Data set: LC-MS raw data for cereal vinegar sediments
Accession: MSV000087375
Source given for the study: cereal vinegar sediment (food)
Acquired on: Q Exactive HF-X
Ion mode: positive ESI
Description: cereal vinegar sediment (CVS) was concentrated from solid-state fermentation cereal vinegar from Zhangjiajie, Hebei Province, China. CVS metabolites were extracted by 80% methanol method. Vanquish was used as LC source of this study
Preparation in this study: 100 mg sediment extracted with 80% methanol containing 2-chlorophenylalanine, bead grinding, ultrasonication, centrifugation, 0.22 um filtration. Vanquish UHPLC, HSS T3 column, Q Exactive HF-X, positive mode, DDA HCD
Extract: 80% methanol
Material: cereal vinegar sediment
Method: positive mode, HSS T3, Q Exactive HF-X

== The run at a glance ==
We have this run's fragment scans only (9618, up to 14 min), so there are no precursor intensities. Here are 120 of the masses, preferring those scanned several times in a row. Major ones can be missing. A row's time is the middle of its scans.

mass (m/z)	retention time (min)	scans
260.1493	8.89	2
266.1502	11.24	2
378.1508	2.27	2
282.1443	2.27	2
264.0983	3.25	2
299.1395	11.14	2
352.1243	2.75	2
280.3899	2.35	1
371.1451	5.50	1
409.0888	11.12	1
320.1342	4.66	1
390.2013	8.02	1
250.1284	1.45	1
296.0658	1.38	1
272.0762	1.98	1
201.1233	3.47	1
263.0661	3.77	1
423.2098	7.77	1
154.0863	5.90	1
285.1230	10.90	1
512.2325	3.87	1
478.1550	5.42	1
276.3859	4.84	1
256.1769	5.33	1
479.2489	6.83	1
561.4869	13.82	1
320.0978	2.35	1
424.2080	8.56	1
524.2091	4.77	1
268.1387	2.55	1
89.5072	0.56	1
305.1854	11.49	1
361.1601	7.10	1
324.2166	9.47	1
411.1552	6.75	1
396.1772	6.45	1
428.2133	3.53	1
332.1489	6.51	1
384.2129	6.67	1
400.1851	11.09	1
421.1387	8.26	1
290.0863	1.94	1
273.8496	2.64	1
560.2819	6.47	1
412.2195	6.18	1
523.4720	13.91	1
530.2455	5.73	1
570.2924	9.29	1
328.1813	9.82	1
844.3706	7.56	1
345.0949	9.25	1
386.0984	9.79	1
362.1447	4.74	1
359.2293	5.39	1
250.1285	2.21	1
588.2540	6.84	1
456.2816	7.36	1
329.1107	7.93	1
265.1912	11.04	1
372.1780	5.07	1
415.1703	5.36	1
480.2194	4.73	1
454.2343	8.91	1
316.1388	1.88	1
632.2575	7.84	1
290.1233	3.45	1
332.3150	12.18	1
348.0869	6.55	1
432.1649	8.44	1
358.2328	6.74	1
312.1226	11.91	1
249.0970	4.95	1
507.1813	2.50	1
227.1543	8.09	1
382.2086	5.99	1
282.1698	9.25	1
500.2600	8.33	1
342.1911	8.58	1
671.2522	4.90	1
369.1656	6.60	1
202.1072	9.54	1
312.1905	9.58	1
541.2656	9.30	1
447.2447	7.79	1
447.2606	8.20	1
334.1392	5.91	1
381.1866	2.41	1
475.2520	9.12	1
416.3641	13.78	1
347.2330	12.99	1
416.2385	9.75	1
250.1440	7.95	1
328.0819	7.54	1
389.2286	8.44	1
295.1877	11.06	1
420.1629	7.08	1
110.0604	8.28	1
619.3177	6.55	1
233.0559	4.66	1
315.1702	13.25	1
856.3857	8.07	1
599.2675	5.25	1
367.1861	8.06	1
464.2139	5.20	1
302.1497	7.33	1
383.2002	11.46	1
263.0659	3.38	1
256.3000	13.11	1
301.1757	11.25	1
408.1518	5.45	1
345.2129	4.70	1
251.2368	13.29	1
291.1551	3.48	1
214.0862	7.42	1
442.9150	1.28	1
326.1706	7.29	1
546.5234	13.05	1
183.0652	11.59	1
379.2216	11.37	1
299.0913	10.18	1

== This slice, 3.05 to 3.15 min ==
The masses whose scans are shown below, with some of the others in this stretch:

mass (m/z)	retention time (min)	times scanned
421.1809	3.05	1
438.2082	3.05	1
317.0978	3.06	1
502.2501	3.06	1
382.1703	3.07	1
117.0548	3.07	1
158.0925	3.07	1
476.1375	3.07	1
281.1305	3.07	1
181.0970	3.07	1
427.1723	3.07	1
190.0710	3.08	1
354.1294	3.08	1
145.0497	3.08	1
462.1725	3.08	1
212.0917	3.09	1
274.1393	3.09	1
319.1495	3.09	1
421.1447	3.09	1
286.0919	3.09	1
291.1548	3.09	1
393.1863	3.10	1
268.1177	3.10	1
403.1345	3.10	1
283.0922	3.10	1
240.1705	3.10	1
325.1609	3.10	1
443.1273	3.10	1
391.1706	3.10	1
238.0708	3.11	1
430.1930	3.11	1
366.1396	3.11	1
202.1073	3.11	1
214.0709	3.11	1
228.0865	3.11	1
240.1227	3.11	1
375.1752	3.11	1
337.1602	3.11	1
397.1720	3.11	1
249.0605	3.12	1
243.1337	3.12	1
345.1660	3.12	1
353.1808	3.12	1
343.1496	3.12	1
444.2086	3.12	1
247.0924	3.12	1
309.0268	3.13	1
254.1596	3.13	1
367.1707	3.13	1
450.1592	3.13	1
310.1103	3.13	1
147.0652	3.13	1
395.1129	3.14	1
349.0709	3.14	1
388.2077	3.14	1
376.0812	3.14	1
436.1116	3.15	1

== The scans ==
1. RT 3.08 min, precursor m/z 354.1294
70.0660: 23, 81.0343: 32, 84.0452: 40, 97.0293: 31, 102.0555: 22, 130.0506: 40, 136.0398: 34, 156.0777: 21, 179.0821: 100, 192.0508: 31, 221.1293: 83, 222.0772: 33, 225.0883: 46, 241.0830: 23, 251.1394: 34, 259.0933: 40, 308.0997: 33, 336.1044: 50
Precursor loses C5H7NO3 to 225.0883. Small ions: 156.0777 C6H10N3O2+, 130.0506 C5H8NO3+, 102.0555 C4H8NO2+, 97.0293 C5H5O2+, 84.0452 C4H6NO+, 81.0343 C5H5O+, 70.0660 C4H8N+.

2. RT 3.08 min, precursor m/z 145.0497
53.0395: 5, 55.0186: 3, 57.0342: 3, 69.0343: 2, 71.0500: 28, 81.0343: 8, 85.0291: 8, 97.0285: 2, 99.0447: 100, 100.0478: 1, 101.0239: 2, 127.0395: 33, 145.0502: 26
Ion formula C6H9O4+; adduct and structure open. Estimated probability 1.00.
Fragment ions:
  53.0395 C4H5+ (loss of C2H4O4)
  71.0500 C4H7O+ (loss of C2H2O3)
  81.0343 C5H5O+ (loss of CH2O2 + H2O)
  85.0291 C4H5O2+ (loss of C2H4O2)
  99.0447 C5H7O2+ (loss of CH2O2)
  127.0395 C6H7O3+ (loss of H2O)
  145.0502 precursor

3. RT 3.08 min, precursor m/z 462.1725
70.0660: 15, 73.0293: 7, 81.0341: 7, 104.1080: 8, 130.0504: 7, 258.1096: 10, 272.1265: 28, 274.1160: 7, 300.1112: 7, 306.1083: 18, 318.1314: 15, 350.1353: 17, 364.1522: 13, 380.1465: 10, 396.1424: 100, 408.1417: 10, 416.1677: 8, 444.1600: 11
Precursor loses 3 H2O to 408.1417. Small ions: 130.0504 C5H8NO3+, 104.1080 C5H14NO+, 81.0341 C5H5O+, 73.0293 C3H5O2+, 70.0660 C4H8N+. Ranked ion formulas (unconfirmed): C18H28N3O11+, score 0.50; C19H32N3O6S2+, score 0.46.

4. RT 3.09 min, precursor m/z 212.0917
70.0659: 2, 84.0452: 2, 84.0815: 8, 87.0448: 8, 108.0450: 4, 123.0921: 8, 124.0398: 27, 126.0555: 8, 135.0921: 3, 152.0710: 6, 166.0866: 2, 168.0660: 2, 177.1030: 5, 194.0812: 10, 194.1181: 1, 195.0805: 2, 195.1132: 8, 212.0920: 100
C10H14NO4+; most likely C10H13NO4 as [M+H]+. No structure assigned. Estimated probability 0.92.
Fragment ions:
  70.0659 C4H8N+
  84.0452 C4H6NO+
  84.0815 C5H10N+
  87.0448 C4H7O2+
  108.0450 C6H6NO+
  124.0398 C6H6NO2+ (loss of C4H8O2)
  126.0555 C6H8NO2+ (loss of C4H6O2)
  152.0710 C8H10NO2+ (loss of C2H4O2)
  166.0866 C9H12NO2+ (loss of CH2O2)
  168.0660 C8H10NO3+ (loss of C2H4O)
  194.0812 C10H12NO3+ (loss of H2O)
  212.0920 precursor

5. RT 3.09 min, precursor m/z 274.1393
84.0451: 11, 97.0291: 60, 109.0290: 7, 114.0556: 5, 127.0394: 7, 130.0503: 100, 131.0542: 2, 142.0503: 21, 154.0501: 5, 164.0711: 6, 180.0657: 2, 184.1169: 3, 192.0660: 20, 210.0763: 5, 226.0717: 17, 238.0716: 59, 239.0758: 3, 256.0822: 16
Best ion formula, uncertain: C11H20N3O5+. May be an in-source fragment. Estimated probability 0.85.
Fragment ions:
  84.0451 C4H6NO+
  97.0291 C5H5O2+
  109.0290 C6H5O2+
  114.0556 C5H8NO2+
  127.0394 C6H7O3+
  130.0503 C5H8NO3+
  142.0503 C6H8NO3+
  154.0501 C7H8NO3+
  164.0711 C9H10NO2+
  192.0660 C10H10NO3+
  210.0763 C10H12NO4+

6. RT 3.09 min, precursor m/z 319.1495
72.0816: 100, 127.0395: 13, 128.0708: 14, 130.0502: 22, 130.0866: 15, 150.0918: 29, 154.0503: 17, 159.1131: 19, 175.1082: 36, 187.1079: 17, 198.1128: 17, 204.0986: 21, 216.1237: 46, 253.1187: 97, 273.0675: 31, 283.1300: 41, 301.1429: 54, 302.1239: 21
Precursor loses NH3 to 302.1239, 2 H2O to 283.1300, C5H8O4 to 187.1079. Small ions: 154.0503 C7H8NO3+, 150.0918 C9H12NO+, 130.0866 C6H12NO2+, 130.0502 C5H8NO3+, 128.0708 C6H10NO2+, 127.0395 C6H7O3+, 72.0816 C4H10N+.

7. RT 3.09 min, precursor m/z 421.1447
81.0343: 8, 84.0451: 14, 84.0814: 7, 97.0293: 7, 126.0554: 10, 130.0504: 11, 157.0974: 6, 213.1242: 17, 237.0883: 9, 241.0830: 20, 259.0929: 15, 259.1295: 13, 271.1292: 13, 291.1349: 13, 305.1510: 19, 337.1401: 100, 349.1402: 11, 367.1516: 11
Precursor loses C6H10O5 to 259.0929, C6H12O6 to 241.0830. Small ions: 130.0504 C5H8NO3+, 126.0554 C6H8NO2+, 97.0293 C5H5O2+, 84.0814 C5H10N+, 84.0451 C4H6NO+, 81.0343 C5H5O+.

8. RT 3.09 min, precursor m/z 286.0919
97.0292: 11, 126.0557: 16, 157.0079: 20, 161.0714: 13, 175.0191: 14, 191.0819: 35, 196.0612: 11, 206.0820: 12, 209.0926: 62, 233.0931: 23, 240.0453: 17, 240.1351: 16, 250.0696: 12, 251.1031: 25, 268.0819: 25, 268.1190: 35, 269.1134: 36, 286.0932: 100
Likely calcium adduct ion: CaC7H19N4O4Na+. Estimated probability 0.52.

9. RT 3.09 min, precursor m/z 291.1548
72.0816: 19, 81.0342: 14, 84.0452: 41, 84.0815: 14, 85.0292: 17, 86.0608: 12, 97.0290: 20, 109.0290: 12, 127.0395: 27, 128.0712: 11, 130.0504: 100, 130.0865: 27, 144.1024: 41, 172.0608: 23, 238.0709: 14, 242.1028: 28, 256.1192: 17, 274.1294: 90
Ion formula C12H23N2O6+; adduct and structure open. Estimated probability 0.97. Class: Carboxylic acids and derivatives.
Fragment ions:
  72.0816 C4H10N+
  81.0342 C5H5O+
  84.0452 C4H6NO+
  84.0815 C5H10N+
  85.0292 C4H5O2+
  86.0608 C4H8NO+
  97.0290 C5H5O2+
  109.0290 C6H5O2+
  127.0395 C6H7O3+
  128.0712 C6H10NO2+
  130.0504 C5H8NO3+
  130.0865 C6H12NO2+
  144.1024 C7H14NO2+
  172.0608 C7H10NO4+
  242.1028 C11H16NO5+
  256.1192 C12H18NO5+ (loss of H2O + NH3)
  274.1294 C12H20NO6+ (loss of NH3)

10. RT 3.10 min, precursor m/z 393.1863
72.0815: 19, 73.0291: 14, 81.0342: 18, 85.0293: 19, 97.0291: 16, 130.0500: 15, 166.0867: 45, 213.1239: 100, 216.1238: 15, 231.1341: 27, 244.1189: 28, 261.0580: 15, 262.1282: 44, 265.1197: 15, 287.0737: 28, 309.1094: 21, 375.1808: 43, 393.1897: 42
C16H29N2O9+; most likely C16H28N2O9 as [M+H]+. No structure assigned. Estimated probability 0.83.
Fragment ions:
  72.0815 C4H10N+
  73.0291 C3H5O2+
  81.0342 C5H5O+
  85.0293 C4H5O2+
  97.0291 C5H5O2+
  130.0500 C5H8NO3+
  166.0867 C9H12NO2+
  213.1239 C10H17N2O3+
  216.1238 C10H18NO4+
  231.1341 C10H19N2O4+
  244.1189 C11H18NO5+
  265.1197 C13H17N2O4+
  309.1094 C14H17N2O6+
  393.1897 precursor

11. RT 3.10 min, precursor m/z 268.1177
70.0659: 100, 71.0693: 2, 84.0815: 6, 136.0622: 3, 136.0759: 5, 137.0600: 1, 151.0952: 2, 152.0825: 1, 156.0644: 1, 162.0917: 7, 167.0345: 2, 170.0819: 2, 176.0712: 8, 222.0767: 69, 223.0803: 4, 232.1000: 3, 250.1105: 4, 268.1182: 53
Best ion formula, uncertain: C13H18NO5+. Estimated probability 0.62.
Fragment ions:
  70.0659 C4H8N+
  84.0815 C5H10N+
  136.0759 C8H10NO+
  162.0917 C10H12NO+
  176.0712 C10H10NO2+ (loss of C3H8O3)
  222.0767 C11H12NO4+ (loss of C2H6O)
  268.1182 precursor

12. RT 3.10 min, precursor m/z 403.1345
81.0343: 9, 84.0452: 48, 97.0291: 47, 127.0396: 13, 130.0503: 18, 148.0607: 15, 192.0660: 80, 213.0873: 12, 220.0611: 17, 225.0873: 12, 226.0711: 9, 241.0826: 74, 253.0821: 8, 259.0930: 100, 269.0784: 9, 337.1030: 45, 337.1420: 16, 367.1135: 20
Precursor loses C6H10O5 to 241.0826. Ranked ion formulas (unconfirmed): C16H23N2O10+, score 0.89. Top candidate: [M+H]+ of C16H22N2O10. Assuming C16H23N2O10+: assigned product ions: 269.0784 C11H13N2O6+, 259.0930 C10H15N2O6+, 253.0821 C11H13N2O5+, 241.0826 C10H13N2O5+, 226.0711 C10H12NO5+, 225.0873 C10H13N2O4+, 220.0611 C11H10NO4+, 213.0873 C9H13N2O4+, 192.0660 C10H10NO3+, 148.0607 C5H10NO4+, 130.0503 C5H8NO3+, 127.0396 C6H7O3+, 97.0291 C5H5O2+, 84.0452 C4H6NO+, 81.0343 C5H5O+.

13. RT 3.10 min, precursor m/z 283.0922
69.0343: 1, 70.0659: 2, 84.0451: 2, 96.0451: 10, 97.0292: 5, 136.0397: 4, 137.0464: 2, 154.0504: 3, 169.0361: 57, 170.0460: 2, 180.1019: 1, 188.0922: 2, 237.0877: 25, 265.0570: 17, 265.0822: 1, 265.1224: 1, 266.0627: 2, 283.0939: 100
C12H15N2O6+; most likely C12H14N2O6 as [M+H]+. No structure assigned.

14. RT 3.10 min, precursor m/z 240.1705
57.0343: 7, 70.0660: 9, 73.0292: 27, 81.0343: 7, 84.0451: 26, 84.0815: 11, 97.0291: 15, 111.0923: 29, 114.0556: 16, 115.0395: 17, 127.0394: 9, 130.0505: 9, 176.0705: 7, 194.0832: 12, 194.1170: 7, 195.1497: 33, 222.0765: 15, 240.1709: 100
Precursor loses CH3NO to 195.1497. Small ions: 114.0556 C5H8NO2+, 111.0923 C6H11N2+, 97.0291 C5H5O2+, 84.0815 C5H10N+, 84.0451 C4H6NO+, 81.0343 C5H5O+, 73.0292 C3H5O2+, 70.0660 C4H8N+, 57.0343 C3H5O+. Ranked ion formulas (unconfirmed): C12H22N3O2+, score 0.29.

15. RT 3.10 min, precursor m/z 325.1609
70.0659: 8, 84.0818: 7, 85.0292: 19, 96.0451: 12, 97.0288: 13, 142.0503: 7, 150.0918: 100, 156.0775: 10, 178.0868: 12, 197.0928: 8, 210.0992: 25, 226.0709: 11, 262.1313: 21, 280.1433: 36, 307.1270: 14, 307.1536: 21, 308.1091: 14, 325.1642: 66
Small ions: 156.0775 C6H10N3O2+, 97.0288 C5H5O2+, 96.0451 C5H6NO+, 85.0292 C4H5O2+, 84.0818 C5H10N+, 70.0659 C4H8N+.

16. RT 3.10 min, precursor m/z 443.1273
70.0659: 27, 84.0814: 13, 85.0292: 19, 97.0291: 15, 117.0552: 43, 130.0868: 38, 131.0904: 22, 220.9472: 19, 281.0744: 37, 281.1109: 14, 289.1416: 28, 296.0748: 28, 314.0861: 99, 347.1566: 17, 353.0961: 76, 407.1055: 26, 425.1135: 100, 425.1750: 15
Precursor loses C5H7NO3 to 314.0861. Small ions: 130.0868 C6H12NO2+, 117.0552 C5H9O3+, 97.0291 C5H5O2+, 85.0292 C4H5O2+, 84.0814 C5H10N+, 70.0659 C4H8N+.

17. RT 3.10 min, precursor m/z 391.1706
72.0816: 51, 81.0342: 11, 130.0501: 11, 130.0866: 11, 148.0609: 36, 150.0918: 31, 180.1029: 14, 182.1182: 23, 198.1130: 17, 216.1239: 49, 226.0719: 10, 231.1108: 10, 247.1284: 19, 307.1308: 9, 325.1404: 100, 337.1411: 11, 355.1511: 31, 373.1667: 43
Precursor loses 2 H2O to 355.1511, 3 H2O to 337.1411. Ranked ion formulas (unconfirmed): C16H27N2O9+, score 0.84. Assuming C16H27N2O9+: assigned product ions: 355.1511 C16H23N2O7+, 337.1411 C16H21N2O6+, 325.1404 C15H21N2O6+, 307.1308 C15H19N2O5+, 226.0719 C10H12NO5+, 216.1239 C10H18NO4+, 198.1130 C10H16NO3+, 182.1182 C10H16NO2+, 180.1029 C10H14NO2+, 150.0918 C9H12NO+, 148.0609 C5H10NO4+, 130.0866 C6H12NO2+, 130.0501 C5H8NO3+, 81.0342 C5H5O+, 72.0816 C4H10N+.

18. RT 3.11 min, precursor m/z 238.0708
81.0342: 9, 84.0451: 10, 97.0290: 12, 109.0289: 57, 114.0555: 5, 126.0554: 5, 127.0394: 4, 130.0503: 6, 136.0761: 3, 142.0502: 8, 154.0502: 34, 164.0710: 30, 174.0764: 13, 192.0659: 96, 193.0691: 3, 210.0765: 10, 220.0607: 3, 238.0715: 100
Ion formula C11H12NO5+; adduct and structure open. Estimated probability 1.00.
Fragment ions:
  81.0342 C5H5O+
  84.0451 C4H6NO+
  97.0290 C5H5O2+
  109.0289 C6H5O2+
  114.0555 C5H8NO2+
  126.0554 C6H8NO2+
  127.0394 C6H7O3+
  130.0503 C5H8NO3+
  142.0502 C6H8NO3+ (loss of C5H4O2)
  154.0502 C7H8NO3+ (loss of C4H4O2)
  164.0710 C9H10NO2+ (loss of C2H2O3)
  192.0659 C10H10NO3+ (loss of CH2O2)
  210.0765 C10H12NO4+ (loss of CO)
  238.0715 precursor

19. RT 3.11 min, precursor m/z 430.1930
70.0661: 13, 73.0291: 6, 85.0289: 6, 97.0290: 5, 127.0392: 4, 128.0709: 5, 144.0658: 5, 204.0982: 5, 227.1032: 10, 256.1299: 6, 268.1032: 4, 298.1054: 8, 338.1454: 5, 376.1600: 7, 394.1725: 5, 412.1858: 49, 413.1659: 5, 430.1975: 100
Best ion formula, uncertain: C17H28N5O8+. Estimated probability 0.53.
Fragment ions:
  70.0661 C4H8N+
  73.0291 C3H5O2+
  85.0289 C4H5O2+
  97.0290 C5H5O2+
  127.0392 C6H7O3+
  128.0709 C6H10NO2+
  144.0658 C6H10NO3+
  204.0982 C7H14N3O4+
  227.1032 C10H15N2O4+
  256.1299 C11H18N3O4+
  268.1032 C9H18NO8+
  298.1054 C12H16N3O6+
  376.1600 C14H24N4O8+•
  394.1725 C17H24N5O6+ (loss of 2 H2O)
  412.1858 C17H26N5O7+ (loss of H2O)
  430.1975 precursor

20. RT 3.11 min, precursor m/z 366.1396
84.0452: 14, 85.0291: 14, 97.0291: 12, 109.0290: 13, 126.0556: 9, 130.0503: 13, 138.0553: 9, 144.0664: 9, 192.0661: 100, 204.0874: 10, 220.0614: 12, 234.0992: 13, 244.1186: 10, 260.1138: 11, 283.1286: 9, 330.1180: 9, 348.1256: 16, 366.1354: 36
Best ion formula, uncertain: C14H24NO10+. Estimated probability 0.68.
Fragment ions:
  84.0452 C4H6NO+
  85.0291 C4H5O2+
  97.0291 C5H5O2+
  109.0290 C6H5O2+
  126.0556 C6H8NO2+
  130.0503 C5H8NO3+
  138.0553 C7H8NO2+
  144.0664 C6H10NO3+
  192.0661 C10H10NO3+
  204.0874 C8H14NO5+
  220.0614 C11H10NO4+
  234.0992 C9H16NO6+
  244.1186 C11H18NO5+
  260.1138 C11H18NO6+

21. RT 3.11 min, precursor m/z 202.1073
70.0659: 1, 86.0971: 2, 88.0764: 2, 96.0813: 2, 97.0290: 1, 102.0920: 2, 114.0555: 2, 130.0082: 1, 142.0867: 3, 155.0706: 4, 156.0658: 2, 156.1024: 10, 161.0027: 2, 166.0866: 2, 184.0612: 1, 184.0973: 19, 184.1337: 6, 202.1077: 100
Ion formula C9H16NO4+; adduct and structure open. Estimated probability 1.00.
Fragment ions:
  70.0659 C4H8N+
  86.0971 C5H12N+
  88.0764 C4H10NO+
  96.0813 C6H10N+
  97.0290 C5H5O2+
  102.0920 C5H12NO+
  114.0555 C5H8NO2+ (loss of C4H8O2)
  142.0867 C7H12NO2+ (loss of C2H4O2)
  155.0706 C8H11O3+ (loss of CH5NO)
  156.0658 C7H10NO3+ (loss of C2H6O)
  156.1024 C8H14NO2+ (loss of CH2O2)
  166.0866 C9H12NO2+ (loss of 2 H2O)
  184.0973 C9H14NO3+ (loss of H2O)
  202.1077 precursor

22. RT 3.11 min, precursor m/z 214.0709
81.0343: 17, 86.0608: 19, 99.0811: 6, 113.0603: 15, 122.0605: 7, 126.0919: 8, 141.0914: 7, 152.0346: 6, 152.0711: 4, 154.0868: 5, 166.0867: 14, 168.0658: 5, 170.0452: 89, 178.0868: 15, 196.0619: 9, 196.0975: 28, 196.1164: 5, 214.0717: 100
Ion formula C9H12NO5+; adduct and structure open. Estimated probability 0.99.
Fragment ions:
  81.0343 C5H5O+
  86.0608 C4H8NO+
  99.0811 C6H11O+
  113.0603 C6H9O2+
  122.0605 C7H8NO+ (loss of C2H4O4)
  126.0919 C7H12NO+ (loss of C2O4)
  152.0346 C7H6NO3+ (loss of C2H6O2)
  152.0711 C8H10NO2+ (loss of CH2O3)
  168.0658 C8H10NO3+ (loss of CH2O2)
  170.0452 C7H8NO4+ (loss of C2H4O)
  196.0619 C9H10NO4+ (loss of H2O)
  214.0717 precursor

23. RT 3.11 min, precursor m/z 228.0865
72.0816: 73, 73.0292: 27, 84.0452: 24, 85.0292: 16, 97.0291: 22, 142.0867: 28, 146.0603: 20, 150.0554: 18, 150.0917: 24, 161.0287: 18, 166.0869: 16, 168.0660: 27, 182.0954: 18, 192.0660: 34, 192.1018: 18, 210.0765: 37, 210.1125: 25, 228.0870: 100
Ion formula C10H14NO5+; adduct and structure open. Estimated probability 0.99.
Fragment ions:
  72.0816 C4H10N+
  73.0292 C3H5O2+
  84.0452 C4H6NO+
  85.0292 C4H5O2+
  97.0291 C5H5O2+
  142.0867 C7H12NO2+ (loss of C3H2O3)
  146.0603 C9H8NO+
  150.0554 C8H8NO2+ (loss of C2H6O3)
  150.0917 C9H12NO+ (loss of CH2O4)
  166.0869 C9H12NO2+ (loss of CH2O3)
  168.0660 C8H10NO3+ (loss of C2H4O2)
  192.0660 C10H10NO3+ (loss of 2 H2O)
  210.0765 C10H12NO4+ (loss of H2O)
  228.0870 precursor

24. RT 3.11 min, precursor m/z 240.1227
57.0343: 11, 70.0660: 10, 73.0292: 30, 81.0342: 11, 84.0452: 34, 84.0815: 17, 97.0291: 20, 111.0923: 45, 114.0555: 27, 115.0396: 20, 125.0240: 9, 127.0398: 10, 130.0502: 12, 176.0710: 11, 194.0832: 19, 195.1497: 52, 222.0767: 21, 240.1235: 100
Best ion formula, uncertain: C12H18NO4+. Estimated probability 0.84.
Fragment ions:
  57.0343 C3H5O+
  70.0660 C4H8N+
  73.0292 C3H5O2+
  81.0342 C5H5O+
  84.0452 C4H6NO+
  84.0815 C5H10N+
  97.0291 C5H5O2+
  114.0555 C5H8NO2+
  115.0396 C5H7O3+
  125.0240 C6H5O3+
  127.0398 C6H7O3+
  130.0502 C5H8NO3+
  176.0710 C10H10NO2+
  240.1235 precursor

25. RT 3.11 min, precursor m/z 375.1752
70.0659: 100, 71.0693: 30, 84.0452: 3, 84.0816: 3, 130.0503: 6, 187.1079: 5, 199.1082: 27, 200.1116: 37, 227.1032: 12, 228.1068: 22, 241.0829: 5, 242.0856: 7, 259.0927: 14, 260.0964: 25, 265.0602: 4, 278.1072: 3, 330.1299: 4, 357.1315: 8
Best ion formula, uncertain: C16H27N2O8+. This ion alone may not settle the call. Estimated probability 0.65.
Fragment ions:
  70.0659 C4H8N+
  130.0503 C5H8NO3+
  187.1079 C8H15N2O3+
  199.1082 C9H15N2O3+
  227.1032 C10H15N2O4+
  241.0829 C10H13N2O5+
  259.0927 C10H15N2O6+

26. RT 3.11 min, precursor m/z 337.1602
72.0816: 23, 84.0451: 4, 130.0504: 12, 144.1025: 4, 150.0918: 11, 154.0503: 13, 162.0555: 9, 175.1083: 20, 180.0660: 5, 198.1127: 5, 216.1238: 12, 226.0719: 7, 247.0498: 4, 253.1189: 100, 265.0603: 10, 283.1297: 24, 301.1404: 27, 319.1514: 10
C13H25N2O8+; most likely C13H24N2O8 as [M+H]+. No structure assigned. Estimated probability 0.99.
Fragment ions:
  72.0816 C4H10N+
  130.0504 C5H8NO3+
  144.1025 C7H14NO2+
  150.0918 C9H12NO+
  154.0503 C7H8NO3+
  162.0555 C9H8NO2+
  175.1083 C7H15N2O3+
  180.0660 C9H10NO3+
  198.1127 C10H16NO3+
  216.1238 C10H18NO4+
  226.0719 C10H12NO5+
  253.1189 C12H17N2O4+
  283.1297 C13H19N2O5+ (loss of 3 H2O)
  301.1404 C13H21N2O6+ (loss of 2 H2O)
  319.1514 C13H23N2O7+ (loss of H2O)

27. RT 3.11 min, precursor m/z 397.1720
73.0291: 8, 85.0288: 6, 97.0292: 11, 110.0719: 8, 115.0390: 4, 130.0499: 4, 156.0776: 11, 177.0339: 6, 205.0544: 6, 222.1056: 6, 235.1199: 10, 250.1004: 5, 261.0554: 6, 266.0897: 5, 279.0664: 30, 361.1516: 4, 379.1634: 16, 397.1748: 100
Precursor loses H2O to 379.1634, 2 H2O to 361.1516, C6H10O5 to 235.1199. Small ions: 156.0776 C6H10N3O2+, 130.0499 C5H8NO3+, 115.0390 C5H7O3+, 110.0719 C5H8N3+, 97.0292 C5H5O2+, 85.0288 C4H5O2+, 73.0291 C3H5O2+. Ranked ion formulas (unconfirmed): C17H25N4O7+, score 0.22.

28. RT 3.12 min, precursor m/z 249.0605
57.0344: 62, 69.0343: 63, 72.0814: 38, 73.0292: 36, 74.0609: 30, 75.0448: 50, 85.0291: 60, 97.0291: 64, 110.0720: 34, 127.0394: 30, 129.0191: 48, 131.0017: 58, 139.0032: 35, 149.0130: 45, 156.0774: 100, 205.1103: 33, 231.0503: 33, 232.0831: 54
Precursor loses H2O to 231.0503, C6H8O6 to 73.0292. Small ions: 156.0774 C6H10N3O2+, 129.0191 C5H5O4+, 127.0394 C6H7O3+, 110.0720 C5H8N3+, 97.0291 C5H5O2+, 85.0291 C4H5O2+, 75.0448 C3H7O2+, 74.0609 C3H8NO+, 73.0292 C3H5O2+, 69.0343 C4H5O+, 57.0344 C3H5O+.

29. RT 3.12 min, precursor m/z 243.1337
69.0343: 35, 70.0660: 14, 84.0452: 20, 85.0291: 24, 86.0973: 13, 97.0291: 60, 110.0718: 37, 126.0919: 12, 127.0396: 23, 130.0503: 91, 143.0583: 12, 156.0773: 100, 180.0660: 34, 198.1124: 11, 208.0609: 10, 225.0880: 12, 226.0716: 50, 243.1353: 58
Ion formula C11H19N2O4+; adduct and structure open. Estimated probability 0.99.
Fragment ions:
  69.0343 C4H5O+
  70.0660 C4H8N+
  84.0452 C4H6NO+
  85.0291 C4H5O2+
  86.0973 C5H12N+
  97.0291 C5H5O2+
  126.0919 C7H12NO+
  127.0396 C6H7O3+
  130.0503 C5H8NO3+
  180.0660 C9H10NO3+
  243.1353 precursor

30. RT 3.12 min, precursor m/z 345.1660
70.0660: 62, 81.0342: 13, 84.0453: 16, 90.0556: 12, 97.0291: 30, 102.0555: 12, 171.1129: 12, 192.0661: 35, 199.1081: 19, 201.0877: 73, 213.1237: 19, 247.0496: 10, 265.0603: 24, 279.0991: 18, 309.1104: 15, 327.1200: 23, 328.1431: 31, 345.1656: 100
Precursor loses C5H8O4 to 213.1237, C6H10O4 to 199.1081. Ranked ion formulas (unconfirmed): C15H25N2O7+, score 0.81. Assuming C15H25N2O7+: assigned product ions: 279.0991 C13H15N2O5+, 213.1237 C10H17N2O3+, 201.0877 C8H13N2O4+, 199.1081 C9H15N2O3+, 171.1129 C8H15N2O2+, 102.0555 C4H8NO2+, 97.0291 C5H5O2+, 90.0556 C3H8NO2+, 84.0453 C4H6NO+, 81.0342 C5H5O+, 70.0660 C4H8N+.

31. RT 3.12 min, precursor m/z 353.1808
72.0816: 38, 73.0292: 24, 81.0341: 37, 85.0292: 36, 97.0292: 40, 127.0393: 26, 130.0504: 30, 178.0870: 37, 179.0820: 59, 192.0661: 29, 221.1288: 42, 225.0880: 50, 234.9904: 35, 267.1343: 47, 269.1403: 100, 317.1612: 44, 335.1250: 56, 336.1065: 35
Precursor loses 2 H2O to 317.1612. Small ions: 130.0504 C5H8NO3+, 127.0393 C6H7O3+, 97.0292 C5H5O2+, 85.0292 C4H5O2+, 81.0341 C5H5O+, 73.0292 C3H5O2+, 72.0816 C4H10N+.

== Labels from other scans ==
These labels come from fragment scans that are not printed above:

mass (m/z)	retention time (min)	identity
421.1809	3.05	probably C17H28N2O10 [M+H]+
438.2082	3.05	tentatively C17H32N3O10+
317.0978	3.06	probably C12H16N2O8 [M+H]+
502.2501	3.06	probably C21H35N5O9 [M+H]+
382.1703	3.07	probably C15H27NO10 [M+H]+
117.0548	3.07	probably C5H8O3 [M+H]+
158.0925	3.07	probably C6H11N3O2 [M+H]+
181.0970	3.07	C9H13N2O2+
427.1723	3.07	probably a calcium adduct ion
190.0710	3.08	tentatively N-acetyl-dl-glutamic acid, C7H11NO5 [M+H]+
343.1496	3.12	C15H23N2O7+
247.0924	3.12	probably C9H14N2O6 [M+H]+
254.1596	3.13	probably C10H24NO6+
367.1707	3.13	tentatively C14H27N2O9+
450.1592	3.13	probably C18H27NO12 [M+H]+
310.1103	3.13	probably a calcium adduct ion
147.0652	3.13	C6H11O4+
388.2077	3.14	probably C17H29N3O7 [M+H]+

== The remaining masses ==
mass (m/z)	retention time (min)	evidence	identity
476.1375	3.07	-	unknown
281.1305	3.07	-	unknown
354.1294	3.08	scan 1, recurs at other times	unknown (perhaps background, or a peak's tail)
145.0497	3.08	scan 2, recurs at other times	C6H9O4+ (perhaps background, or a peak's tail)
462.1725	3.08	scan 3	unknown
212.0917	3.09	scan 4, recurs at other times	probably C10H13NO4 [M+H]+ (perhaps background, or a peak's tail)
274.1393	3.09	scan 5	tentatively C11H20N3O5+
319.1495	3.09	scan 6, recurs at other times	unknown (perhaps background, or a peak's tail)
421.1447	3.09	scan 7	unknown
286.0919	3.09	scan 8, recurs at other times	probably a calcium adduct ion (perhaps background, or a peak's tail)
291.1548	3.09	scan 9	C12H23N2O6+
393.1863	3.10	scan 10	probably C16H28N2O9 [M+H]+
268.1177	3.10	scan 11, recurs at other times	tentatively C13H18NO5+ (perhaps background, or a peak's tail)
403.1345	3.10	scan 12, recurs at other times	unknown (perhaps background, or a peak's tail)
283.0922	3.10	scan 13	probably C12H14N2O6 [M+H]+
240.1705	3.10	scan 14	unknown
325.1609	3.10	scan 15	unknown
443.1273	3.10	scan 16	unknown
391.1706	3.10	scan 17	unknown
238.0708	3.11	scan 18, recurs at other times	C11H12NO5+ (perhaps background, or a peak's tail)
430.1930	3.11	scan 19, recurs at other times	tentatively C17H28N5O8+ (perhaps background, or a peak's tail)
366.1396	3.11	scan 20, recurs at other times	tentatively C14H24NO10+ (perhaps background, or a peak's tail)
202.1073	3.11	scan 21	C9H16NO4+
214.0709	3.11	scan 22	C9H12NO5+
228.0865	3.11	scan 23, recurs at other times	C10H14NO5+ (perhaps background, or a peak's tail)
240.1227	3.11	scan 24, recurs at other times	tentatively C12H18NO4+ (perhaps background, or a peak's tail)
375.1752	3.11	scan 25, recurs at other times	tentatively C16H27N2O8+ (perhaps background, or a peak's tail)
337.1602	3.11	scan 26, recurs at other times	probably C13H24N2O8 [M+H]+ (perhaps background, or a peak's tail)
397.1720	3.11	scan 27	unknown
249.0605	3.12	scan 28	unknown
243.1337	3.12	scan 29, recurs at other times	C11H19N2O4+ (perhaps background, or a peak's tail)
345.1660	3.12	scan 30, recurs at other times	unknown (perhaps background, or a peak's tail)
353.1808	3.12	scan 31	unknown
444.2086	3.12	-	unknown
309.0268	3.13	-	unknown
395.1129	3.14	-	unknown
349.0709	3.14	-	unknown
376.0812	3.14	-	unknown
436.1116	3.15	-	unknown